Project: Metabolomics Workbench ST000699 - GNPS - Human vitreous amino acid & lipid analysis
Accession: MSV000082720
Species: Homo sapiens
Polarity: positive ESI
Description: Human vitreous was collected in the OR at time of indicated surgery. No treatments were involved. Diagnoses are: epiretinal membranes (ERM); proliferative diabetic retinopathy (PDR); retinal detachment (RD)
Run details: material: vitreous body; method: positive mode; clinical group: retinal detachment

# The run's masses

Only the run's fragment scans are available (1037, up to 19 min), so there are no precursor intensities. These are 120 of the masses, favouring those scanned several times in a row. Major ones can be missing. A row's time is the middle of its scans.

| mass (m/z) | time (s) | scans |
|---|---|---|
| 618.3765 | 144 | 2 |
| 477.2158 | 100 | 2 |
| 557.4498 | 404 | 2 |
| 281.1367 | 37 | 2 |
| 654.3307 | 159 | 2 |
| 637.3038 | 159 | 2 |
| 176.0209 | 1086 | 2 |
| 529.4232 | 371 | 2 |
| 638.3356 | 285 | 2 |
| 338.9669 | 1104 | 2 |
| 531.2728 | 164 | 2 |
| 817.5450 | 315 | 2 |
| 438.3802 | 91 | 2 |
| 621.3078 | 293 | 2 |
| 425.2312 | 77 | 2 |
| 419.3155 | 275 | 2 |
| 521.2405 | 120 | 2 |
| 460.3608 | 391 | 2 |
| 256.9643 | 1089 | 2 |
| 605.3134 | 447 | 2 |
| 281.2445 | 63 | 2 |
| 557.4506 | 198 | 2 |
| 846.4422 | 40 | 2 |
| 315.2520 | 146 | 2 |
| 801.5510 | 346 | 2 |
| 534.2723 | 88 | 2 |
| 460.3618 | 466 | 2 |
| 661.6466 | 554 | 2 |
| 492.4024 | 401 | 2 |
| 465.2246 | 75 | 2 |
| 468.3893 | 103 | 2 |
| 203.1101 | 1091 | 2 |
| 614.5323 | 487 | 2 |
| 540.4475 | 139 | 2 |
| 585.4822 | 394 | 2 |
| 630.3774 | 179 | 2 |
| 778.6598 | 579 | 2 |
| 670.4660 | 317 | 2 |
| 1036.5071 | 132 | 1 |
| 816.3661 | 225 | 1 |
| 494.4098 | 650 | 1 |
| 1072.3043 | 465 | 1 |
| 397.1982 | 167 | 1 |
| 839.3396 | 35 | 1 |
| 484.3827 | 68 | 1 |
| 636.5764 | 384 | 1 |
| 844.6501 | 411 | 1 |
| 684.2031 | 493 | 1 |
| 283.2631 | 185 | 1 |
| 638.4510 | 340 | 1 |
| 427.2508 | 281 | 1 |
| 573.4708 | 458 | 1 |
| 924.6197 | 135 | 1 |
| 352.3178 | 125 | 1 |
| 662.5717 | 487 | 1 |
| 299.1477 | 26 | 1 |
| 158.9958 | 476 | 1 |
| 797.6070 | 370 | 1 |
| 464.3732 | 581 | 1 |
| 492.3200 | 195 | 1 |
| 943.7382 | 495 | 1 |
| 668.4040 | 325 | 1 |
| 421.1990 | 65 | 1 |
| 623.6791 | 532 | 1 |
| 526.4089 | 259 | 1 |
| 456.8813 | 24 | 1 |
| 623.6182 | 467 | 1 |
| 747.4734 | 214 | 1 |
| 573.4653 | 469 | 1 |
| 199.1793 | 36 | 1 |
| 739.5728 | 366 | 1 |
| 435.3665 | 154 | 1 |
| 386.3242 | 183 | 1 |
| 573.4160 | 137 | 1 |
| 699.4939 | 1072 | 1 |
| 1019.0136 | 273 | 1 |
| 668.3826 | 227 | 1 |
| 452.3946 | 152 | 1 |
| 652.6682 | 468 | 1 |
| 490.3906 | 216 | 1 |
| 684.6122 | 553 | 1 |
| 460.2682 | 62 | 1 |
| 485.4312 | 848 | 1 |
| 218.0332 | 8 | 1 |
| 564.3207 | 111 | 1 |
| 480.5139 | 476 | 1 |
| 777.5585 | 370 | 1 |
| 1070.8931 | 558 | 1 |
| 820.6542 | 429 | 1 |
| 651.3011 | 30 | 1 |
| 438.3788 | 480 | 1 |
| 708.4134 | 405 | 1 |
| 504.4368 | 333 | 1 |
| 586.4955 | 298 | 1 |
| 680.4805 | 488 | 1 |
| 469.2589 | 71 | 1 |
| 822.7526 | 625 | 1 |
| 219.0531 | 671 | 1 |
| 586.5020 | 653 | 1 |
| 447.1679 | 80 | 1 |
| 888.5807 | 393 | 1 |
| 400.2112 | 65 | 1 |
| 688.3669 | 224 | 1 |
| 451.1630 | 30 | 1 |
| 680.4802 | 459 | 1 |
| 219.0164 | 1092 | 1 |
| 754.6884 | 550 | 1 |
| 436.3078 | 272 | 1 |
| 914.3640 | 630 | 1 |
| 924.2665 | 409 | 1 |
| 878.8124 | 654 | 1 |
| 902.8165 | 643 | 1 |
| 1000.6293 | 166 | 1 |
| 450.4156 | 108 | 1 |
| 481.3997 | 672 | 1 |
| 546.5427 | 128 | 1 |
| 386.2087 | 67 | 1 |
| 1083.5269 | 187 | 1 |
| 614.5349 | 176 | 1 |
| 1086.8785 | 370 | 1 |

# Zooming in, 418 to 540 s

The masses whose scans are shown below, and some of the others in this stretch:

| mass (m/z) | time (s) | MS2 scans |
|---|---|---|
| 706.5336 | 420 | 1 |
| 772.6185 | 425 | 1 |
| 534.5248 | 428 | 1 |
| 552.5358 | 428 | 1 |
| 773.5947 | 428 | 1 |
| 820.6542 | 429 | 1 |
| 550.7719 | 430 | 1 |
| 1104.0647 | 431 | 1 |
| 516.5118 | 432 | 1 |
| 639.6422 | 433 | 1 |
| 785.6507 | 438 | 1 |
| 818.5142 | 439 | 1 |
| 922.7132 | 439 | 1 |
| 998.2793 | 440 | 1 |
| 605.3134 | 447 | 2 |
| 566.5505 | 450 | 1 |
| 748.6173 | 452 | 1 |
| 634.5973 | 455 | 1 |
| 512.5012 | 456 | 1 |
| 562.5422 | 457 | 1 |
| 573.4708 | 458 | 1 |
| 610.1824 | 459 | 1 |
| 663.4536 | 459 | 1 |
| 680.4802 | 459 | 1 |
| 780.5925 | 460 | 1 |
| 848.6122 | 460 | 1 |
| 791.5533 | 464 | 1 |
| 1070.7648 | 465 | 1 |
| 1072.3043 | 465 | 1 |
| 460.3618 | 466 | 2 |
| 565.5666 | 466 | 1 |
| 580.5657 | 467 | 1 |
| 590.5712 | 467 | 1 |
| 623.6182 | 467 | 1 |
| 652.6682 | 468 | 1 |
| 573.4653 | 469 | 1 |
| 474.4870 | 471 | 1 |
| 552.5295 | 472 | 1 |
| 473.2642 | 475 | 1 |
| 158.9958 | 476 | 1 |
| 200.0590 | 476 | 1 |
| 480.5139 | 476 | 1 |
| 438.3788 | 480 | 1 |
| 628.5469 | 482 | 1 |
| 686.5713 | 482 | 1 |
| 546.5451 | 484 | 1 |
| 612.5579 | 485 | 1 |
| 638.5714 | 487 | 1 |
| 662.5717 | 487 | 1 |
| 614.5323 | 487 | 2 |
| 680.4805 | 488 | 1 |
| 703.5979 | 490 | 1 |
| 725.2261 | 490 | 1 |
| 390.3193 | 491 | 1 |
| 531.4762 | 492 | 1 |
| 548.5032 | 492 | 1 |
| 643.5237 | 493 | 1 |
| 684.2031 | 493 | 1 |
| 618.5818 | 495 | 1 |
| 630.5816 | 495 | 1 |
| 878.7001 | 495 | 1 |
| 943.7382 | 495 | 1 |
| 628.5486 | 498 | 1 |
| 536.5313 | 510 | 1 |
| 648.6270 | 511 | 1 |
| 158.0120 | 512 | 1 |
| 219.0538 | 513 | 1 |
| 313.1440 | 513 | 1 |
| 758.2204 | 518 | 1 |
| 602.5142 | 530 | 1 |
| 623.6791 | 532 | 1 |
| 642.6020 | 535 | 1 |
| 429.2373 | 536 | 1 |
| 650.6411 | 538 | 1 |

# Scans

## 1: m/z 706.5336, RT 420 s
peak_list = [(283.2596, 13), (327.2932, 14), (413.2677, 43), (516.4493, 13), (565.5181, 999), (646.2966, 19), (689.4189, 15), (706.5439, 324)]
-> [M+H]+ of PE 33:0, C38H76NO8P (rule-based lipid annotation). Sum composition; the individual chains are not resolved.
Annotated peaks: 706.5439 precursor; 565.5181 C36H69O4+; 413.2677 C19H42O7P+

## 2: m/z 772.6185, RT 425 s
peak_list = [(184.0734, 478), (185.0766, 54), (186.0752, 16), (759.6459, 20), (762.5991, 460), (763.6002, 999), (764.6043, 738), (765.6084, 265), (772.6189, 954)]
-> Tentative composition C44H87NO7P+. This spectrum alone may not be enough to confirm it. Some main peaks are unassigned, so the spectrum may be mixed.

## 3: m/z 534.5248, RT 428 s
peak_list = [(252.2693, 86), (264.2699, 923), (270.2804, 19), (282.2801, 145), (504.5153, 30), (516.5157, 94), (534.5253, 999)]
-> Ion formula C35H68NO2+; adduct and structure open. (p = 1.00). Class: Sphingolipids.
Annotated peaks: 534.5253 precursor; 516.5157 C35H66NO+ (loss of H2O); 282.2801 C18H36NO+; 264.2699 C18H34N+; 252.2693 C17H34N+

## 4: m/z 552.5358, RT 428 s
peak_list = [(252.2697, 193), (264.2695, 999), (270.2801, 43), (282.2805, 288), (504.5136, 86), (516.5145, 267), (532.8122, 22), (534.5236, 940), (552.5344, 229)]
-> The fragments point to ceramide: Cer 18:1;O2/17:0, C35H69NO3, [M+H]+.
Annotated peaks: 552.5344 precursor; 534.5236 C35H68NO2+ (loss of H2O); 516.5145 C35H66NO+ (loss of 2 H2O); 504.5136 C34H66NO+ (loss of CH4O2); 282.2805 C18H36NO+; 270.2801 C17H36NO+; 264.2695 C18H34N+; 252.2697 C17H34N+

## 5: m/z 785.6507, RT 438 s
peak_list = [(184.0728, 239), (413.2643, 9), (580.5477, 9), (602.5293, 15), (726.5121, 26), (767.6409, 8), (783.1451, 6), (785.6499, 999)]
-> Lipid: SM 40:2;O2 (C45H89N2O6P, [M+H]+).
Annotated peaks: 785.6499 precursor; 602.5293 C35H73NO4P+; 184.0728 C5H15NO4P+

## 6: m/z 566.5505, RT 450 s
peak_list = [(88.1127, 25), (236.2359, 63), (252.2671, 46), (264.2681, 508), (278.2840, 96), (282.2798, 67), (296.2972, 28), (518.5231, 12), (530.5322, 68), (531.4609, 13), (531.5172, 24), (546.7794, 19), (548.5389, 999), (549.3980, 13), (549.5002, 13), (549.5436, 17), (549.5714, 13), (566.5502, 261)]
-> Cer 18:1;O2/18:0, C36H71NO3, [M+H]+; ceramide by its class-specific fragments.
Annotated peaks: 566.5502 precursor; 548.5389 C36H70NO2+ (loss of H2O); 530.5322 C36H68NO+ (loss of 2 H2O); 282.2798 C18H36NO+; 278.2840 C19H36N+; 264.2681 C18H34N+; 252.2671 C17H34N+; 236.2359 C16H30N+

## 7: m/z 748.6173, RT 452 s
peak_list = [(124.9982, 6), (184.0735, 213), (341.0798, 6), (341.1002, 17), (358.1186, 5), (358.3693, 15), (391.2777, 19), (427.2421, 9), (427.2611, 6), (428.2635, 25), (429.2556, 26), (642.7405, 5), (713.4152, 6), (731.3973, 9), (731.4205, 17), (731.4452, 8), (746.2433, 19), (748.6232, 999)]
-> Lipid: PC O-34:0 (C42H86NO7P, [M+H]+).
Annotated peaks: 748.6232 precursor; 358.3693 C22H48NO2+; 184.0735 C5H15NO4P+

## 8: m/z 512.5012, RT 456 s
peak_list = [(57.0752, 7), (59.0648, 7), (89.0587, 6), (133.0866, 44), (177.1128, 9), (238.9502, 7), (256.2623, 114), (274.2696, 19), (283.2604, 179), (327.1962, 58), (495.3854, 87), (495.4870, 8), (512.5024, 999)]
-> Ion formula C32H66NO3+; adduct and structure open. This scan alone may not settle the call. (p = 0.96).
Annotated peaks: 512.5024 precursor; 283.2604 C18H35O2+; 256.2623 C16H34NO+

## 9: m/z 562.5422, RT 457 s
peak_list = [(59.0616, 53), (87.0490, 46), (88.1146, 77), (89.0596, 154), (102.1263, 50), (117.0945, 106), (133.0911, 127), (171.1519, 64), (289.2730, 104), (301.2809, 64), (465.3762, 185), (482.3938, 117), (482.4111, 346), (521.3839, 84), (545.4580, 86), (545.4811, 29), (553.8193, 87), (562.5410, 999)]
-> Low-mass fragments fit 102.1263 C6H16N+, 89.0596 C4H9O2+, 59.0616 C2H7N2+.

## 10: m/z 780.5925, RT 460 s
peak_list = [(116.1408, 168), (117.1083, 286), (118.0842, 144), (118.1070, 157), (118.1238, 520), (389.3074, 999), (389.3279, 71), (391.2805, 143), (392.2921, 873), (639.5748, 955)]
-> Ion C45H83NO7P+, likely [M+H]+ of C45H82NO7P; structure open. (p = 0.94). Class: Glycerophospholipids.
Annotated peaks: 639.5748 C43H75O3+; 391.2805 C24H39O4+; 118.1238 C6H16NO+

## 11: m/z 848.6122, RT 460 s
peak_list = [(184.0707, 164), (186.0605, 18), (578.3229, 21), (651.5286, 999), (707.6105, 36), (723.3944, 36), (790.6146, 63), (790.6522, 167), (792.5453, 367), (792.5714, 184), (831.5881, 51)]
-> Tentative composition C49H87NO8P+. (p = 0.61).
Annotated peaks: 831.5881 C49H84O8P+ (loss of NH3)

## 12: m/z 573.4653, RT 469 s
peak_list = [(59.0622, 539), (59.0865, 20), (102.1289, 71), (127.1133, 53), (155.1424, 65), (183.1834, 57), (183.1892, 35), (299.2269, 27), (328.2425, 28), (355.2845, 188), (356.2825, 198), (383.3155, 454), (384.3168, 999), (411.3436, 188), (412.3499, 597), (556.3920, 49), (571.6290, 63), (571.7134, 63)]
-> Ion formula C35H66KO3+; adduct and structure open. Another ion of the same compound would help confirm this. (p = 0.93).
Annotated peaks: 155.1424 C10H19O+

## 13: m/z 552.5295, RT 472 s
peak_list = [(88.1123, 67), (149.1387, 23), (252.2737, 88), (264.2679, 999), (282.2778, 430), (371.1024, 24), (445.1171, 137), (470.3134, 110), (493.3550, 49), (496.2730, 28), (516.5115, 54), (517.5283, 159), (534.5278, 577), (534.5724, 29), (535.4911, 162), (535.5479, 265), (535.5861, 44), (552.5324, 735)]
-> Ion C35H70NO3+, likely [M+H]+ of C35H69NO3; structure open. (p = 0.94). Class: Sphingolipids.
Annotated peaks: 552.5324 precursor; 534.5278 C35H68NO2+ (loss of H2O); 516.5115 C35H66NO+ (loss of 2 H2O); 282.2778 C18H36NO+; 264.2679 C18H34N+; 88.1123 C5H14N+

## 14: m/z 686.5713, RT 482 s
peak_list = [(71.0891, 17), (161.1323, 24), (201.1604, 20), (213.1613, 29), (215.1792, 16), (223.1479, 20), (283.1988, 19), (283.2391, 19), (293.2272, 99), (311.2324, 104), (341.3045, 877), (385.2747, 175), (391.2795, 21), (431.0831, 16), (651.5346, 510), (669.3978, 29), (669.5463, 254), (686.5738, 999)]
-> Level 3: DG 18:0_22:6 | C43H72O5 | [M+NH4]+.
Annotated peaks: 686.5738 precursor; 669.5463 C43H73O5+ (loss of NH3); 651.5346 C43H71O4+ (loss of H2O + NH3); 385.2747 C25H37O3+; 341.3045 C21H41O3+; 293.2272 C22H29+

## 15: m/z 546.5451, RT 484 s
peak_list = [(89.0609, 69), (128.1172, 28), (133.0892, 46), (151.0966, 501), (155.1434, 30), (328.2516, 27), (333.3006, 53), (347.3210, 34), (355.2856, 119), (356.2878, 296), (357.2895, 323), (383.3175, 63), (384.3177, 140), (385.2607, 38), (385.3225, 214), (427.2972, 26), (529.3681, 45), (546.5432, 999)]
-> Low-mass fragments fit 128.1172 C6H14N3+, 89.0609 C4H9O2+.

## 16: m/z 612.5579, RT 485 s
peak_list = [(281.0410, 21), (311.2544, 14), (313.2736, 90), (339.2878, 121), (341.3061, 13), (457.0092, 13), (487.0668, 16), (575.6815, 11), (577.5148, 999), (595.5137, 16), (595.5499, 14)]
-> Ion C37H74NO5+, likely [M+NH4]+ of C37H70O5; structure open. (p = 0.96).
Annotated peaks: 577.5148 C37H69O4+ (loss of H2O + NH3); 339.2878 C21H39O3+; 313.2736 C19H37O3+

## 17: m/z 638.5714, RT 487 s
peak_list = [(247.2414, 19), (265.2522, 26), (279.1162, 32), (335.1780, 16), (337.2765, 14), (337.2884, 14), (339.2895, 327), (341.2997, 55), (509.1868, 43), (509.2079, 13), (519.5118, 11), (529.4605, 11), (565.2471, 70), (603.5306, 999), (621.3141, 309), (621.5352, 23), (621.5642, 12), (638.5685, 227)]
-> diacylglycerol; DG 18:1_18:1; C39H72O5; [M+NH4]+.
Annotated peaks: 638.5685 precursor; 603.5306 C39H71O4+ (loss of H2O + NH3); 339.2895 C21H39O3+

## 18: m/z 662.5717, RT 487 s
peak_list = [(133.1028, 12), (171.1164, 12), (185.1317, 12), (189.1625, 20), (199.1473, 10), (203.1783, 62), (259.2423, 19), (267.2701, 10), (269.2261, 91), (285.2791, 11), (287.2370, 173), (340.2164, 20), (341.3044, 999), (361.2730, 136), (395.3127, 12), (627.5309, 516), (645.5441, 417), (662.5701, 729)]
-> [M+NH4]+ of DG 18:0_20:4, C41H72O5 (rule-based lipid annotation).
Annotated peaks: 662.5701 precursor; 645.5441 C41H73O5+ (loss of NH3); 627.5309 C41H71O4+ (loss of H2O + NH3); 361.2730 C23H37O3+; 341.3044 C21H41O3+; 287.2370 C20H31O+; 269.2261 C20H29+; 203.1783 C15H23+

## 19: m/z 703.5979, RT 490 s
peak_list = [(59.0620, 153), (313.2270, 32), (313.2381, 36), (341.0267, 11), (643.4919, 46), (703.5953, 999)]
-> Ion formula C43H79N2O5+; adduct and structure open. Another ion of the same compound would help confirm this.

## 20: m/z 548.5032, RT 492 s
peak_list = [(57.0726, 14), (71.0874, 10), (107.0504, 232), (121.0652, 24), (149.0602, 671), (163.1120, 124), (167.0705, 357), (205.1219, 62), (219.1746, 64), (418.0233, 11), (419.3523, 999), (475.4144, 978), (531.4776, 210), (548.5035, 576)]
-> Ion formula C35H66NO3+; adduct and structure open. (p = 1.00). Class: Fatty Acyls.
Annotated peaks: 548.5035 precursor; 531.4776 C35H63O3+ (loss of NH3); 475.4144 C31H55O3+ (loss of C4H11N); 419.3523 C27H47O3+; 219.1746 C15H23O+; 205.1219 C13H17O2+; 167.0705 C9H11O3+; 163.1120 C11H15O+; 149.0602 C9H9O2+; 107.0504 C7H7O+

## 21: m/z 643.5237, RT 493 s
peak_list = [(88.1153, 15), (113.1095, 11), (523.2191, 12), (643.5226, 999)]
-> Ion formula C39H72NaO5+; adduct and structure open. Another ion of the same compound would help confirm this.

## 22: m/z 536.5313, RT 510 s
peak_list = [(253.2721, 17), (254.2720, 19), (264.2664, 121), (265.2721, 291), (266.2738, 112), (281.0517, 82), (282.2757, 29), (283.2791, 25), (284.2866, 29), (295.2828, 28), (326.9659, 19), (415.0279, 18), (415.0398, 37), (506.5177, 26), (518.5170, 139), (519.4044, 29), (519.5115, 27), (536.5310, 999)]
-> Tentative composition C35H68NO2+. What was isolated is the M+2 isotope of that ion.

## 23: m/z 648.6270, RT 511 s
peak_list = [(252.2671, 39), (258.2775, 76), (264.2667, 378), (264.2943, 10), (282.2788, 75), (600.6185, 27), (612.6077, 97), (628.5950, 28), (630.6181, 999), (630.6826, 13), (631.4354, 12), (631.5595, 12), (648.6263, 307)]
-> Cer 18:1;O2/24:1, C42H81NO3, [M+H]+; ceramide by its class-specific fragments.
Annotated peaks: 648.6263 precursor; 630.6181 C42H80NO2+ (loss of H2O); 612.6077 C42H78NO+ (loss of 2 H2O); 282.2788 C18H36NO+; 264.2667 C18H34N+; 258.2775 C16H36NO+

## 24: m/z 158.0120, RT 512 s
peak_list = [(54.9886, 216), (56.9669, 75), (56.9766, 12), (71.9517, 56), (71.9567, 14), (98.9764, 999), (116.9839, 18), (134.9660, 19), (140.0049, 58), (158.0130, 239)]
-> Likely inorganic or metal-containing ion. (p = 0.80)

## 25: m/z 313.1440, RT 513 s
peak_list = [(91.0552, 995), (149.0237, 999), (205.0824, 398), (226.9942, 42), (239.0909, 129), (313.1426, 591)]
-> Likely Benzyl butyl phthalate, CCCCOC(=O)c1ccccc1C(=O)OCc1ccccc1 or a close isomer (C19H20O4, [M+H]+). (p = 0.81). Class: Benzene and substituted derivatives.
Annotated peaks: 313.1426 precursor; 149.0237 C8H5O3+; 91.0552 C7H7+
Candidates for C19H20O4 [M+H]+, with the chance of each: Benzyl butyl phthalate, CCCCOC(=O)c1ccccc1C(=O)OCc1ccccc1: 45%; not listed: 55%

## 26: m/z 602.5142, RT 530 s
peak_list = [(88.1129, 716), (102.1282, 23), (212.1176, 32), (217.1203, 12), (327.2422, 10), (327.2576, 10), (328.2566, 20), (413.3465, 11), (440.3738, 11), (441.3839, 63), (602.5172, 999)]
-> Low-mass fragments fit 88.1129 C5H14N+. Formula candidates: C38H68NO4+ 0.63.

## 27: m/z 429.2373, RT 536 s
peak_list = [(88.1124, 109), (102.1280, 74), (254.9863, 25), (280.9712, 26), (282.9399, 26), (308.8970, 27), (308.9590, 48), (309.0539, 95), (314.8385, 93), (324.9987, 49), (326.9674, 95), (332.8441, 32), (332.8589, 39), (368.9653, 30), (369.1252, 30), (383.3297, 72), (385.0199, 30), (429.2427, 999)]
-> Low-mass fragments fit 102.1280 C6H16N+, 88.1124 C5H14N+.

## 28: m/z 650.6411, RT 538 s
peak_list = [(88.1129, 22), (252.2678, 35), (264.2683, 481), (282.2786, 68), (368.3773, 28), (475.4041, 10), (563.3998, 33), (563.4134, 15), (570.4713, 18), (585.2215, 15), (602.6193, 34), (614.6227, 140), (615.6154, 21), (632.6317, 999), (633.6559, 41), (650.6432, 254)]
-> Cer 18:1;O2/24:0, C42H83NO3, [M+H]+; ceramide by its class-specific fragments. Double-bond positions are not determined.
Annotated peaks: 650.6432 precursor; 632.6317 C42H82NO2+ (loss of H2O); 614.6227 C42H80NO+ (loss of 2 H2O); 282.2786 C18H36NO+; 264.2683 C18H34N+

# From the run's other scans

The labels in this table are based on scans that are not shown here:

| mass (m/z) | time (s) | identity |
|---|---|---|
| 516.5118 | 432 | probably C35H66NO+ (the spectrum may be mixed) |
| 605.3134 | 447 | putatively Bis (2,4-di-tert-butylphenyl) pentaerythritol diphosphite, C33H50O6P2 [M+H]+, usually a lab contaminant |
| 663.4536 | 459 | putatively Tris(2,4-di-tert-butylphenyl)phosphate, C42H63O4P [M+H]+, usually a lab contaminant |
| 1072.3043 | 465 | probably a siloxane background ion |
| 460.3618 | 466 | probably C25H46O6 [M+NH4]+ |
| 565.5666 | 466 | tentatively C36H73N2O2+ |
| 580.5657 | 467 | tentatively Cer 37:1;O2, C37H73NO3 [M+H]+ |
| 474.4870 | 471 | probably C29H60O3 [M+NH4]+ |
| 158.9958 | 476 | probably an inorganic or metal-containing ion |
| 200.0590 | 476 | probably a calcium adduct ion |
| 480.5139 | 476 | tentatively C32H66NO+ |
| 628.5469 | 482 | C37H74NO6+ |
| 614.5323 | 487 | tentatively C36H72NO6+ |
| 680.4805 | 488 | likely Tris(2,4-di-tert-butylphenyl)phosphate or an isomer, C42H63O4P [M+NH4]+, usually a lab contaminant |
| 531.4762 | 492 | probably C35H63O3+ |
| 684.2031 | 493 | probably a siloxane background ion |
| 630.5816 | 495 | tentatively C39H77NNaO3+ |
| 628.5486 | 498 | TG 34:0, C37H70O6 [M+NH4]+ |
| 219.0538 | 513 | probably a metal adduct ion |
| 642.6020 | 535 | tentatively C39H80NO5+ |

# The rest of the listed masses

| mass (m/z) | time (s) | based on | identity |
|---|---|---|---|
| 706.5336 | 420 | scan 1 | PE 33:0, C38H76NO8P [M+H]+ |
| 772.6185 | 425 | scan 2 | tentatively C44H87NO7P+ (the spectrum may be mixed) |
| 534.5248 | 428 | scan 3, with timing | probably [M+H-H2O]+ of the molecule that gives 552.5358 (Cer 18:1;O2/17:0) |
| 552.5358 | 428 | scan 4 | Cer 18:1;O2/17:0, C35H69NO3 [M+H]+ |
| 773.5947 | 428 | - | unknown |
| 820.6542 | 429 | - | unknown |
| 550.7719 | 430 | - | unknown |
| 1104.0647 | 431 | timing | probably [2M+H]+ of the molecule that gives 552.5358 (Cer 18:1;O2/17:0) |
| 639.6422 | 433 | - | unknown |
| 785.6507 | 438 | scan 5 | SM 40:2;O2, C45H89N2O6P [M+H]+ |
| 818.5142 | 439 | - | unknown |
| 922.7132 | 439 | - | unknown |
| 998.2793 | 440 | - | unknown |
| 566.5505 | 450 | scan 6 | Cer 18:1;O2/18:0, C36H71NO3 [M+H]+ |
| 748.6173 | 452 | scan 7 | PC O-34:0, C42H86NO7P [M+H]+ |
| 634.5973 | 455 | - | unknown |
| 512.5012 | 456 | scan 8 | probably C32H66NO3+ |
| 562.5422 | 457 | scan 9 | unknown |
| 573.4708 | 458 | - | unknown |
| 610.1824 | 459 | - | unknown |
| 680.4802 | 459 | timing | probably [M+NH4]+ of the molecule that gives 663.4536 (putatively Tris(2,4-di-tert-butylphenyl)phosphate), usually a lab contaminant |
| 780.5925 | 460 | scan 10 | probably C45H82NO7P [M+H]+ |
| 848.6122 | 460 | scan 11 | tentatively C49H87NO8P+ |
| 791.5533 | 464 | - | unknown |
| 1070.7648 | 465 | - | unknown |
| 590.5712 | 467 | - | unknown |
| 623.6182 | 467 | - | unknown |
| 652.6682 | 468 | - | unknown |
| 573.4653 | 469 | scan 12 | probably C35H66KO3+ |
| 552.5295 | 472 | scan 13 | probably C35H69NO3 [M+H]+ |
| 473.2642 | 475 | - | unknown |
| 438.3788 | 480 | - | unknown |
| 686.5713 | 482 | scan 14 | DG 18:0_22:6, C43H72O5 [M+NH4]+ |
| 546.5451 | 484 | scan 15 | unknown |
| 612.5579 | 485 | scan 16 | probably C37H70O5 [M+NH4]+ |
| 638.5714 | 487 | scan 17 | DG 18:1_18:1, C39H72O5 [M+NH4]+ |
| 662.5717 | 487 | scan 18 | DG 18:0_20:4, C41H72O5 [M+NH4]+ |
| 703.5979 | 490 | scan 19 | probably C43H79N2O5+ |
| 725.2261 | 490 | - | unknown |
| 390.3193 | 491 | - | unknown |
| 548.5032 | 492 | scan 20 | C35H66NO3+ |
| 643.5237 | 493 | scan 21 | probably C39H72NaO5+ |
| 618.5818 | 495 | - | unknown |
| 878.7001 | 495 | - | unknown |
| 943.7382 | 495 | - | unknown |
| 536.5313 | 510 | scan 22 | perhaps an isotope peak of C35H68NO2+ |
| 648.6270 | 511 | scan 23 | Cer 18:1;O2/24:1, C42H81NO3 [M+H]+ |
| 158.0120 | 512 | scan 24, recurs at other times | probably an inorganic or metal-containing ion (perhaps background, or a peak's tail) |
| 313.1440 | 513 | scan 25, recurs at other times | likely Benzyl butyl phthalate or an isomer, C19H20O4 [M+H]+, usually a lab contaminant (perhaps background, or a peak's tail) |
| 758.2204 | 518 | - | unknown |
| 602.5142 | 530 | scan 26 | unknown |
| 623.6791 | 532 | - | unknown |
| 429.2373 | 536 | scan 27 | unknown |
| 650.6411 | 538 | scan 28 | Cer 18:1;O2/24:0, C42H83NO3 [M+H]+ |

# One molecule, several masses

- At 428 s, 3 masses probably come from one molecule, Cer 18:1;O2/17:0 (C35H69NO3): 552.5358 [M+H]+, 534.5248 [M+H-H2O]+ and 1104.0647 [2M+H]+.
- At 459 s, 2 masses probably come from one molecule, putatively Tris(2,4-di-tert-butylphenyl)phosphate (C42H63O4P), usually a lab contaminant: 663.4536 [M+H]+ and 680.4802 [M+NH4]+.